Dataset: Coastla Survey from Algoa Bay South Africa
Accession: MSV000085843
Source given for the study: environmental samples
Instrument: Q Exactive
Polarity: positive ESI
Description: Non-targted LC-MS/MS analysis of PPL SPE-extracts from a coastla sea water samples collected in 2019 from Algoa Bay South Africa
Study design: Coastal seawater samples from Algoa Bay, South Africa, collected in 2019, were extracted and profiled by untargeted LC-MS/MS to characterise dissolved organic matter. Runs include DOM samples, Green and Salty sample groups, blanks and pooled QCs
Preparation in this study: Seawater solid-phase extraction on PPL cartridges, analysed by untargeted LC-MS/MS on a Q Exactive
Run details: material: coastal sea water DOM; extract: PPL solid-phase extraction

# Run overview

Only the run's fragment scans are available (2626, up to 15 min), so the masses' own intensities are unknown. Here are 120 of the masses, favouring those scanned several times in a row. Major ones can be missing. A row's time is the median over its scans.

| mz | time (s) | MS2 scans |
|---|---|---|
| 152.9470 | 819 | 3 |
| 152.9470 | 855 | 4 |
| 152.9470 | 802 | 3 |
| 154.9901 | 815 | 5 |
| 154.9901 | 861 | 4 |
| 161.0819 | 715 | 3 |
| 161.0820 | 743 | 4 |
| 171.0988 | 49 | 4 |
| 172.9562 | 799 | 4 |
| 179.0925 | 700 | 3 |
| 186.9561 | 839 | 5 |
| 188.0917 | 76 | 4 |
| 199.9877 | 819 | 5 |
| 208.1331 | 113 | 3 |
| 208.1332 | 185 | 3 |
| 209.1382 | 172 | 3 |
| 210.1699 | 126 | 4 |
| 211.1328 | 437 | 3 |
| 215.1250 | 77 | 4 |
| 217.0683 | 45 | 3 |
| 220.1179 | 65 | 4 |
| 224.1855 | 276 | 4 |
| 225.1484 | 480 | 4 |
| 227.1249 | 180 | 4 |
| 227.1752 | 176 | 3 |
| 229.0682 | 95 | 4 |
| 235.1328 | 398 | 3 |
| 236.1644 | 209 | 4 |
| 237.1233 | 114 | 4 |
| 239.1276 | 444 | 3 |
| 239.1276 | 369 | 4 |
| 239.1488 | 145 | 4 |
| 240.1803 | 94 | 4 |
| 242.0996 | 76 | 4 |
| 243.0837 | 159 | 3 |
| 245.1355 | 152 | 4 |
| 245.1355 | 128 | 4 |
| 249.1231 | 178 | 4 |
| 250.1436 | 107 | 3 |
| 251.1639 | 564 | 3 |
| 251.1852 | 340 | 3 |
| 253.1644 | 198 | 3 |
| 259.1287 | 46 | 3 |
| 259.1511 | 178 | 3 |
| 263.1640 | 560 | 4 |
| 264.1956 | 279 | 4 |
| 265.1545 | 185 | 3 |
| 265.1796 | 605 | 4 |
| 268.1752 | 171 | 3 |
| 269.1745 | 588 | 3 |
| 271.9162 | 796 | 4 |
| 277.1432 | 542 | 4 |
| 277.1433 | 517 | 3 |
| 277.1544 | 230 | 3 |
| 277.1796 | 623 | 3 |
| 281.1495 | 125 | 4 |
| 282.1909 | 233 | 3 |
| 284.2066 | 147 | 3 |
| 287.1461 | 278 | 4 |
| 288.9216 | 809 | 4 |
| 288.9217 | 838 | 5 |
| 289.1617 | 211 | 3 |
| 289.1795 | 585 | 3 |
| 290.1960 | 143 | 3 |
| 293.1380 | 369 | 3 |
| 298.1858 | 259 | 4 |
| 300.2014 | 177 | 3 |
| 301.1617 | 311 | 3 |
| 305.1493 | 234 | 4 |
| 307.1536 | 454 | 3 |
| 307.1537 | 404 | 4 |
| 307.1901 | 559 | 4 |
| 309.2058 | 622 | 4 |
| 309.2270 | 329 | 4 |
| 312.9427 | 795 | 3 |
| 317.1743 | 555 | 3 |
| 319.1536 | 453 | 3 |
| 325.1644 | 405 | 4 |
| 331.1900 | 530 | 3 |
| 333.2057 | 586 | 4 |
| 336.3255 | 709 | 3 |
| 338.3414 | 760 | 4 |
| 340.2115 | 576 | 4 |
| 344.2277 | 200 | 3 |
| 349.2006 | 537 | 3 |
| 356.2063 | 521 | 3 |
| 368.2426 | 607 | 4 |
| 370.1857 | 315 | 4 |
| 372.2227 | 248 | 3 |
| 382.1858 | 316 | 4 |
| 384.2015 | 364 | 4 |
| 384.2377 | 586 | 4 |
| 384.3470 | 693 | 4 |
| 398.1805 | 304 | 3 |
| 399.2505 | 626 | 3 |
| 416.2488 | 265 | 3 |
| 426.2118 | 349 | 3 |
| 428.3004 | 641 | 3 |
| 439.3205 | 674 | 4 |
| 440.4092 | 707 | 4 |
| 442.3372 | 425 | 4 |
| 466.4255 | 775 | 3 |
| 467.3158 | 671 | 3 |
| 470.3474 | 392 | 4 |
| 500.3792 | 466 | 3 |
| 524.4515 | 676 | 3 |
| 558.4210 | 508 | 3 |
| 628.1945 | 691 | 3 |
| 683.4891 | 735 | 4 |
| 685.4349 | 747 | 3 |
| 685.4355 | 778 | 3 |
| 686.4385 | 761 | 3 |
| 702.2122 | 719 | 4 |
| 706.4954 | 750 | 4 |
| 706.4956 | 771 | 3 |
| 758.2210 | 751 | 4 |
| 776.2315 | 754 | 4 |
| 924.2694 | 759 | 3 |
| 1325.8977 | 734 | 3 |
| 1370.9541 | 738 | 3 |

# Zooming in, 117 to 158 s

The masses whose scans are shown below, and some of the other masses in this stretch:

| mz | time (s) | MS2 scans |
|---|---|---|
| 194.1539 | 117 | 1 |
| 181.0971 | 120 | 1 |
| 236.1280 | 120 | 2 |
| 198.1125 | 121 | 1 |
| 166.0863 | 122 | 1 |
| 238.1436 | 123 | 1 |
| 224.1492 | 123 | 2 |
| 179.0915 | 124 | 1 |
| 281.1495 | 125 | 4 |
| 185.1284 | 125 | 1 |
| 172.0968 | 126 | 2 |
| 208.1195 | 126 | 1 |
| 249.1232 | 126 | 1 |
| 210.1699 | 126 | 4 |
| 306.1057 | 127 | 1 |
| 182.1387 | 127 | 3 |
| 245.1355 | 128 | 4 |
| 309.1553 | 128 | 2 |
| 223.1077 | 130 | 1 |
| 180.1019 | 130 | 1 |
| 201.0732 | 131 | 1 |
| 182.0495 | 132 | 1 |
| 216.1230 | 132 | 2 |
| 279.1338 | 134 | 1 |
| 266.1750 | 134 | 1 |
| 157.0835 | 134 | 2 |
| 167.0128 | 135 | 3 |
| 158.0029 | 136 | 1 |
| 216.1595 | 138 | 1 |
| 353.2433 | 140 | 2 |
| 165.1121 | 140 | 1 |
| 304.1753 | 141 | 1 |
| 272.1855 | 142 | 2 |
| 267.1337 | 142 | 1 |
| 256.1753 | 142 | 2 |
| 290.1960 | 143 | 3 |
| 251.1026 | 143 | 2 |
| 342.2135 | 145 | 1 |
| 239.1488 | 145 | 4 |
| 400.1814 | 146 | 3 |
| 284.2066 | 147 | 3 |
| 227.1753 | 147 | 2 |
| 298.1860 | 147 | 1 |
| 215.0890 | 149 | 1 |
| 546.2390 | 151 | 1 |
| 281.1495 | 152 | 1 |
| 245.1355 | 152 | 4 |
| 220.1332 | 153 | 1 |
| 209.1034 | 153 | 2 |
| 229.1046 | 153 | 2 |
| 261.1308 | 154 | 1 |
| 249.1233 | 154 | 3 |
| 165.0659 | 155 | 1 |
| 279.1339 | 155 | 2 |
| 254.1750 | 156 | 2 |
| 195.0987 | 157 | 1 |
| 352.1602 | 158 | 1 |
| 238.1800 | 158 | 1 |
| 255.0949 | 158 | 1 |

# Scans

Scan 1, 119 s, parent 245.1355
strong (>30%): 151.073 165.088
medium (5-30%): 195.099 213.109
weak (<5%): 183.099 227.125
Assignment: Ion formula probably C8H17N6O3+. This scan alone may not settle the call. (p = 0.69).
Peak formulas, by exact mass: 165.088 C6H9N6+; 183.099 C6H11N6O+; 195.099 C7H11N6O+; 213.109 C7H13N6O2+; 227.125 C8H15N6O2+
Structure candidates for C8H16N6O3 [M+H]+, most likely first: COCNc1nc(NCO)nc(NCOC)n1 (25%); COCN(COC)c1nc(N)nc(NCO)n1 (11%); not listed (64%)

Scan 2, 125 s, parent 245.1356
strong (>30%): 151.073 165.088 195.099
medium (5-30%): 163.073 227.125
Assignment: Ion C8H17N6O3+, likely [M+H]+ of C8H16N6O3; structure open. (p = 0.70).
Peak formulas, by exact mass: 163.073 C6H7N6+; 165.088 C6H9N6+; 195.099 C7H11N6O+; 227.125 C8H15N6O2+

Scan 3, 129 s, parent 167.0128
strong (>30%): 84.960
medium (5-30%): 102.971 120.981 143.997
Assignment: Reads as inorganic or metal-containing ion. (p = 0.80)

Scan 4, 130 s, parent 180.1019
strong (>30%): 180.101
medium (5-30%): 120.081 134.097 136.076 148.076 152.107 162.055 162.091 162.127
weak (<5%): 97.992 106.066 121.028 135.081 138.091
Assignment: Ion C10H14NO2+, likely [M+H]+ of C10H13NO2; structure open. (p = 0.80).
Peak formulas, by exact mass: 106.066 C7H8N+; 120.081 C8H10N+; 121.028 C7H5O2+; 134.097 C9H12N+; 135.081 C9H11O+; 136.076 C8H10NO+; 138.091 C8H12NO+; 148.076 C9H10NO+; 152.107 C9H14NO+; 162.091 C10H12NO+; 180.101 C10H14NO2+ (precursor)

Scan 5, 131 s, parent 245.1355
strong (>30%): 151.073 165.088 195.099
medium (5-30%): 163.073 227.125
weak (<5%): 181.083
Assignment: Ion C8H17N6O3+, likely [M+H]+ of C8H16N6O3; structure open. (p = 0.70).
Peak formulas, by exact mass: 163.073 C6H7N6+; 165.088 C6H9N6+; 181.083 C6H9N6O+; 195.099 C7H11N6O+; 227.125 C8H15N6O2+

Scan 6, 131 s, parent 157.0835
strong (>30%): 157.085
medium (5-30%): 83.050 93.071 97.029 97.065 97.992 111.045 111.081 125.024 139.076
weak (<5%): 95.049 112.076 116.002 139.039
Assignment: Small ions: 112.076 C6H10NO+, 111.045 C6H7O2+, 97.029 C5H5O2+.

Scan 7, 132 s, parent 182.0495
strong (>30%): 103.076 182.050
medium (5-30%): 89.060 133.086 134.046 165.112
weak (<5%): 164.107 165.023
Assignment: Ion C6H8N5S+, likely [M+H]+ of C6H7N5S; structure open.

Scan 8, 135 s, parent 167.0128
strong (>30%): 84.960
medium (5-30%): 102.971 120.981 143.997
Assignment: Reads as inorganic or metal-containing ion. (p = 0.80)

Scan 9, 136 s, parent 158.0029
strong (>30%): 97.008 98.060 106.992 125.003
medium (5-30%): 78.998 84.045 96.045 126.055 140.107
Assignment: No annotation.

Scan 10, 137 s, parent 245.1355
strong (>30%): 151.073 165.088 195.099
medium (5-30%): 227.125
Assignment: Ion C8H17N6O3+, likely [M+H]+ of C8H16N6O3; structure open. (p = 0.70).
Peak formulas, by exact mass: 165.088 C6H9N6+; 195.099 C7H11N6O+; 227.125 C8H15N6O2+

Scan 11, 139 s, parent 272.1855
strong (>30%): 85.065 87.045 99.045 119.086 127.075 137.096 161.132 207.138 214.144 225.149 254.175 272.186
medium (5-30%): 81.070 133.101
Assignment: Ion formula probably C14H26NO4+. (p = 0.82).
Peak formulas, by exact mass: 81.070 C6H9+; 85.065 C5H9O+; 87.045 C4H7O2+; 99.045 C5H7O2+; 119.086 C9H11+; 127.075 C7H11O2+; 137.096 C9H13O+; 161.132 C12H17+; 207.138 C13H19O2+; 214.144 C11H20NO3+; 225.149 C13H21O3+; 254.175 C14H24NO3+; 272.186 C14H26NO4+ (precursor)

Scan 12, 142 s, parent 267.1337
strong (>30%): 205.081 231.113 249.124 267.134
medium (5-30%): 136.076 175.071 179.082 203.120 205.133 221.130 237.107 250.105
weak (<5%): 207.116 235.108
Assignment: Ion C13H19N2O4+, likely [M+H]+ of C13H18N2O4; structure open. (p = 0.80).
Peak formulas, by exact mass: 136.076 C8H10NO+; 175.071 C6H11N2O4+; 179.082 C9H11N2O2+; 205.133 C12H17N2O+; 231.113 C13H15N2O2+; 235.108 C12H15N2O3+; 249.124 C13H17N2O3+; 267.134 C13H19N2O4+ (precursor)

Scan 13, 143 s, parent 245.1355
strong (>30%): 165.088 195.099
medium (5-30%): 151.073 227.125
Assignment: Ion C8H17N6O3+, likely [M+H]+ of C8H16N6O3; structure open. (p = 0.70).
Peak formulas, by exact mass: 165.088 C6H9N6+; 195.099 C7H11N6O+; 227.125 C8H15N6O2+

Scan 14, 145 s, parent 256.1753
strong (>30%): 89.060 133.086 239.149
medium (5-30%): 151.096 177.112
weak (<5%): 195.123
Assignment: pentaethylene glycol, OCCOCCOCCOCCOCCO; C10H22O6, [M+NH4]+. No standard was run. (p = 0.91).
Peak formulas, by exact mass: 89.060 C4H9O2+ (*CCOCCO); 151.096 C6H15O4+ (*OCCOCCOCCO); 177.112 C8H17O4+ (*CCOCCOCCOCCO); 195.123 C8H19O5+ (*OCCOCCOCCOCCO); 239.149 C10H23O6+
Structure candidates for C10H22O6 [M+NH4]+, most likely first: pentaethylene glycol, OCCOCCOCCOCCOCCO (91%); not listed (9%)

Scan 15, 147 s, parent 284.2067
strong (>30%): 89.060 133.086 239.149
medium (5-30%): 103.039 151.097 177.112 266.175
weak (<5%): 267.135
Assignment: Tentatively 3,6,9,12,15-Pentaoxaheptadecan-1-ol, CCOCCOCCOCCOCCOCCO (C12H26O6, [M+NH4]+). (p = 0.53).
Peak formulas, by exact mass: 89.060 C4H9O2+; 103.039 C4H7O3+; 151.097 C6H15O4+; 239.149 C10H23O6+
Structure candidates for C12H26O6 [M+NH4]+, most likely first: 3,6,9,12,15-Pentaoxaheptadecan-1-ol, CCOCCOCCOCCOCCOCCO (53%); not listed (47%)

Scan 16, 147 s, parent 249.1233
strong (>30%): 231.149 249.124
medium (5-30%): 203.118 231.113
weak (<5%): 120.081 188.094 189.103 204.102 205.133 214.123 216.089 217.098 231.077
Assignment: Composition C13H17N2O3+; not identified further.

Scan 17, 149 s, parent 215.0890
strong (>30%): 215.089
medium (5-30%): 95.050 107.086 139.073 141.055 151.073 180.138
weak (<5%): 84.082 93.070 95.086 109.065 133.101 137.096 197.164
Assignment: Precursor loses CH2O2 + H2O to 151.073. Small ions: 141.055 C7H9O3+.

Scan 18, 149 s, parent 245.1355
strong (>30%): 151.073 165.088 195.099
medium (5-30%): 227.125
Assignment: Ion C8H17N6O3+, likely [M+H]+ of C8H16N6O3; structure open. (p = 0.70).
Peak formulas, by exact mass: 165.088 C6H9N6+; 195.099 C7H11N6O+; 227.125 C8H15N6O2+

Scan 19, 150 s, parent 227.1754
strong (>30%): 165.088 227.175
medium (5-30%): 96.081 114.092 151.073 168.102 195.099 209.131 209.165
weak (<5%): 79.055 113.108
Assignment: Ion formula probably C12H23N2O2+. This scan alone may not settle the call.

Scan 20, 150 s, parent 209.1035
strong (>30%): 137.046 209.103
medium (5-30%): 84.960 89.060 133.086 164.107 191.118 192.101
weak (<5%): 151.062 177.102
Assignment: Ion formula probably C9H13N4O2+. (p = 0.75).
Peak formulas, by exact mass: 137.046 C5H5N4O+; 151.062 C6H7N4O+; 209.103 C9H13N4O2+ (precursor)

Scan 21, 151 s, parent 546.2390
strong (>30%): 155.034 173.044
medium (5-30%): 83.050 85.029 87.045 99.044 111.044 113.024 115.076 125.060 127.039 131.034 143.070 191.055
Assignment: Ion formula probably C21H40NO15+. (p = 0.51).
Peak formulas, by exact mass: 83.050 C5H7O+; 85.029 C4H5O2+; 87.045 C4H7O2+; 99.044 C5H7O2+; 111.044 C6H7O2+; 113.024 C5H5O3+; 115.076 C6H11O2+; 125.060 C7H9O2+; 127.039 C6H7O3+; 131.034 C5H7O4+; 143.070 C7H11O3+; 155.034 C7H7O4+; 173.044 C7H9O5+; 191.055 C7H11O6+

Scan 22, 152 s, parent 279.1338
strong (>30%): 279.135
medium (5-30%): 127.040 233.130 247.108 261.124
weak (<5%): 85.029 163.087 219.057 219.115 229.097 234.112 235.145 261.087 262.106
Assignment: Ion formula probably C14H19N2O4+. (p = 0.79).
Peak formulas, by exact mass: 85.029 C4H5O2+; 127.040 C6H7O3+; 163.087 C9H11N2O+; 229.097 C13H13N2O2+; 233.130 C13H17N2O2+; 234.112 C13H16NO3+; 235.145 C13H19N2O2+; 247.108 C13H15N2O3+; 261.124 C14H17N2O3+; 279.135 C14H19N2O4+ (precursor)

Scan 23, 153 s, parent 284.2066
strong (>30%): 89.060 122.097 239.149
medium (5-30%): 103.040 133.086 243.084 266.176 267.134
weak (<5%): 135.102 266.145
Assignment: Composition C12H30NO6+; not identified further. This scan alone may not settle the call. (p = 0.96).
Peak formulas, by exact mass: 89.060 C4H9O2+; 103.040 C4H7O3+; 135.102 C6H15O3+; 239.149 C10H23O6+

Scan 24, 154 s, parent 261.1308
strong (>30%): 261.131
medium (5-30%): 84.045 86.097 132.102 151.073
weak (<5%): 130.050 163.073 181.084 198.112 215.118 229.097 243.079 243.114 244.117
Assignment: Small ions: 132.102 C6H14NO2+.

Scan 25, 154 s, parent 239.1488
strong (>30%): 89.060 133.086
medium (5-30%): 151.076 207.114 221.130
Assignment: Appears at about the same time as scan 14, and the two masses fit one molecule, C10H22O6, as [M+NH4]+ there and [M+H]+ here. [M+H]+ of C10H22O6; a weak lead is pentaethylene glycol, OCCOCCOCCOCCOCCO or something close to it. (p = 0.57). Likely class: Organooxygen compounds.
Peak formulas, by exact mass: 89.060 C4H9O2+; 151.076 C9H11O2+
Structure candidates for C10H22O6 [M+H]+, most likely first: pentaethylene glycol, OCCOCCOCCOCCOCCO (43%); not listed (57%)

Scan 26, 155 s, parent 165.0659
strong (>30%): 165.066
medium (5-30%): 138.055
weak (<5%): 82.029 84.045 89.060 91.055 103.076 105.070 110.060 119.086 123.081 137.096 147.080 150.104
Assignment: [M+H]+ of C8H8N2O2, probably ricinine, COc1ccn(C)c(=O)c1C#N. (p = 0.77).
Peak formulas, by exact mass: 82.029 C4H4NO+; 84.045 C4H6NO+; 91.055 C7H7+; 110.060 C6H8NO+; 138.055 C7H8NO2+; 165.066 C8H9N2O2+ (precursor)
Structure candidates for C8H8N2O2 [M+H]+, most likely first: ricinine, COc1ccn(C)c(=O)c1C#N (77%); not listed (23%)

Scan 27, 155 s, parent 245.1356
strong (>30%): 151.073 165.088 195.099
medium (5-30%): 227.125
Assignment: Ion C8H17N6O3+, likely [M+H]+ of C8H16N6O3; structure open. (p = 0.70).
Peak formulas, by exact mass: 165.088 C6H9N6+; 195.099 C7H11N6O+; 227.125 C8H15N6O2+

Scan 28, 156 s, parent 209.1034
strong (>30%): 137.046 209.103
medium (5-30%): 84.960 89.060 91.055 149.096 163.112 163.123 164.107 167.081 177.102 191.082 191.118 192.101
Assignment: Ion formula probably C9H13N4O2+. (p = 0.75).
Peak formulas, by exact mass: 91.055 C7H7+; 137.046 C5H5N4O+; 167.081 C8H11N2O2+; 192.101 C9H12N4O+•; 209.103 C9H13N4O2+ (precursor)

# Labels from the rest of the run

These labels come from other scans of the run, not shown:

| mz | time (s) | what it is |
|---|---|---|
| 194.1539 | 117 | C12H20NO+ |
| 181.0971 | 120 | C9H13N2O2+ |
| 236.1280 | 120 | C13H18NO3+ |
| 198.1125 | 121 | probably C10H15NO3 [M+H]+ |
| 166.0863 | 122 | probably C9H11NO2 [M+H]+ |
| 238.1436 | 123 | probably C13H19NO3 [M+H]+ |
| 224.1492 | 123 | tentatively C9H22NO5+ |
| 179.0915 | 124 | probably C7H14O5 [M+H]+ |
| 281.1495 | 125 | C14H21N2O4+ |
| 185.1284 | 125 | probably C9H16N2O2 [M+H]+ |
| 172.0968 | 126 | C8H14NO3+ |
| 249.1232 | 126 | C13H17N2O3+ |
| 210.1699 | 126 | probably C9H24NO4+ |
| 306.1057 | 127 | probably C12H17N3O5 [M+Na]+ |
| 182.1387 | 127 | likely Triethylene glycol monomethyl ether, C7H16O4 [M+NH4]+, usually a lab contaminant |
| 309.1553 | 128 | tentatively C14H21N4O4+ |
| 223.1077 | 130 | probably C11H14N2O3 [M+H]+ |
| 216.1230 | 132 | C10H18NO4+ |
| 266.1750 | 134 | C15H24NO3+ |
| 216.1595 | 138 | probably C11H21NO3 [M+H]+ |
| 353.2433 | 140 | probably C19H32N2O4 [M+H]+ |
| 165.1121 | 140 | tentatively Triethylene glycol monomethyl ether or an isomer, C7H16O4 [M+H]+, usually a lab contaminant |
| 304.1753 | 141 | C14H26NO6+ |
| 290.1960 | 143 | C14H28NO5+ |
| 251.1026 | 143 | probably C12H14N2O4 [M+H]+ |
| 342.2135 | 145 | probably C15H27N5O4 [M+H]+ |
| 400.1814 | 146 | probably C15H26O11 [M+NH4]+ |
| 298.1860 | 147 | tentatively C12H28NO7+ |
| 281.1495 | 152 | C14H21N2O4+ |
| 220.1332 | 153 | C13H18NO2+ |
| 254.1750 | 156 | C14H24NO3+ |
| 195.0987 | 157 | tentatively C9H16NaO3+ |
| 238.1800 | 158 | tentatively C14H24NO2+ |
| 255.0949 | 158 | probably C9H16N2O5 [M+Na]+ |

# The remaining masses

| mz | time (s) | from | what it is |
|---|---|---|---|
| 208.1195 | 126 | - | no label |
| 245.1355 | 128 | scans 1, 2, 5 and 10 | probably C8H16N6O3 [M+H]+ |
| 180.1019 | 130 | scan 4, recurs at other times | probably C10H13NO2 [M+H]+ (perhaps background, or a peak's tail) |
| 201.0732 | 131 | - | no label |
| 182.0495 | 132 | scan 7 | probably C6H7N5S [M+H]+ |
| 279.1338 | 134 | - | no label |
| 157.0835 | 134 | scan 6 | no label |
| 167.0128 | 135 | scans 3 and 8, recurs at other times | probably an inorganic or metal-containing ion (perhaps background, or a peak's tail) |
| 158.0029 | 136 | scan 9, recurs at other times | no label (perhaps background, or a peak's tail) |
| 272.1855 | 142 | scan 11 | tentatively C14H26NO4+ |
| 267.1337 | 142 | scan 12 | probably C13H18N2O4 [M+H]+ |
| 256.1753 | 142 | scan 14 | pentaethylene glycol, C10H22O6 [M+NH4]+, usually a lab contaminant |
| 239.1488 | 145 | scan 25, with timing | probably [M+H]+ of the molecule that gives 256.1753 (pentaethylene glycol), usually a lab contaminant |
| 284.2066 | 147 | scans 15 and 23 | tentatively 3,6,9,12,15-Pentaoxaheptadecan-1-ol, C12H26O6 [M+NH4]+, usually a lab contaminant |
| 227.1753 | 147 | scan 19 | tentatively C12H23N2O2+ |
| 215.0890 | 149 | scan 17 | no label |
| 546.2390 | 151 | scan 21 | tentatively C21H40NO15+ |
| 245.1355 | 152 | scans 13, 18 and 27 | probably C8H16N6O3 [M+H]+ |
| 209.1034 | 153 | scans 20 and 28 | tentatively C9H13N4O2+ |
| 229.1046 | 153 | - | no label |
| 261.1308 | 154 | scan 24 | no label |
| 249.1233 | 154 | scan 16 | probably C13H17N2O3+ |
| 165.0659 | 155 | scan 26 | likely ricinine, C8H8N2O2 [M+H]+ |
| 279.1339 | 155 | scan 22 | tentatively C14H19N2O4+ |
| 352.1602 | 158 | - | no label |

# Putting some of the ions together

- At 142 s, 2 masses probably come from one molecule, pentaethylene glycol (C10H22O6), usually a lab contaminant: 256.1753 [M+NH4]+ and 239.1488 [M+H]+.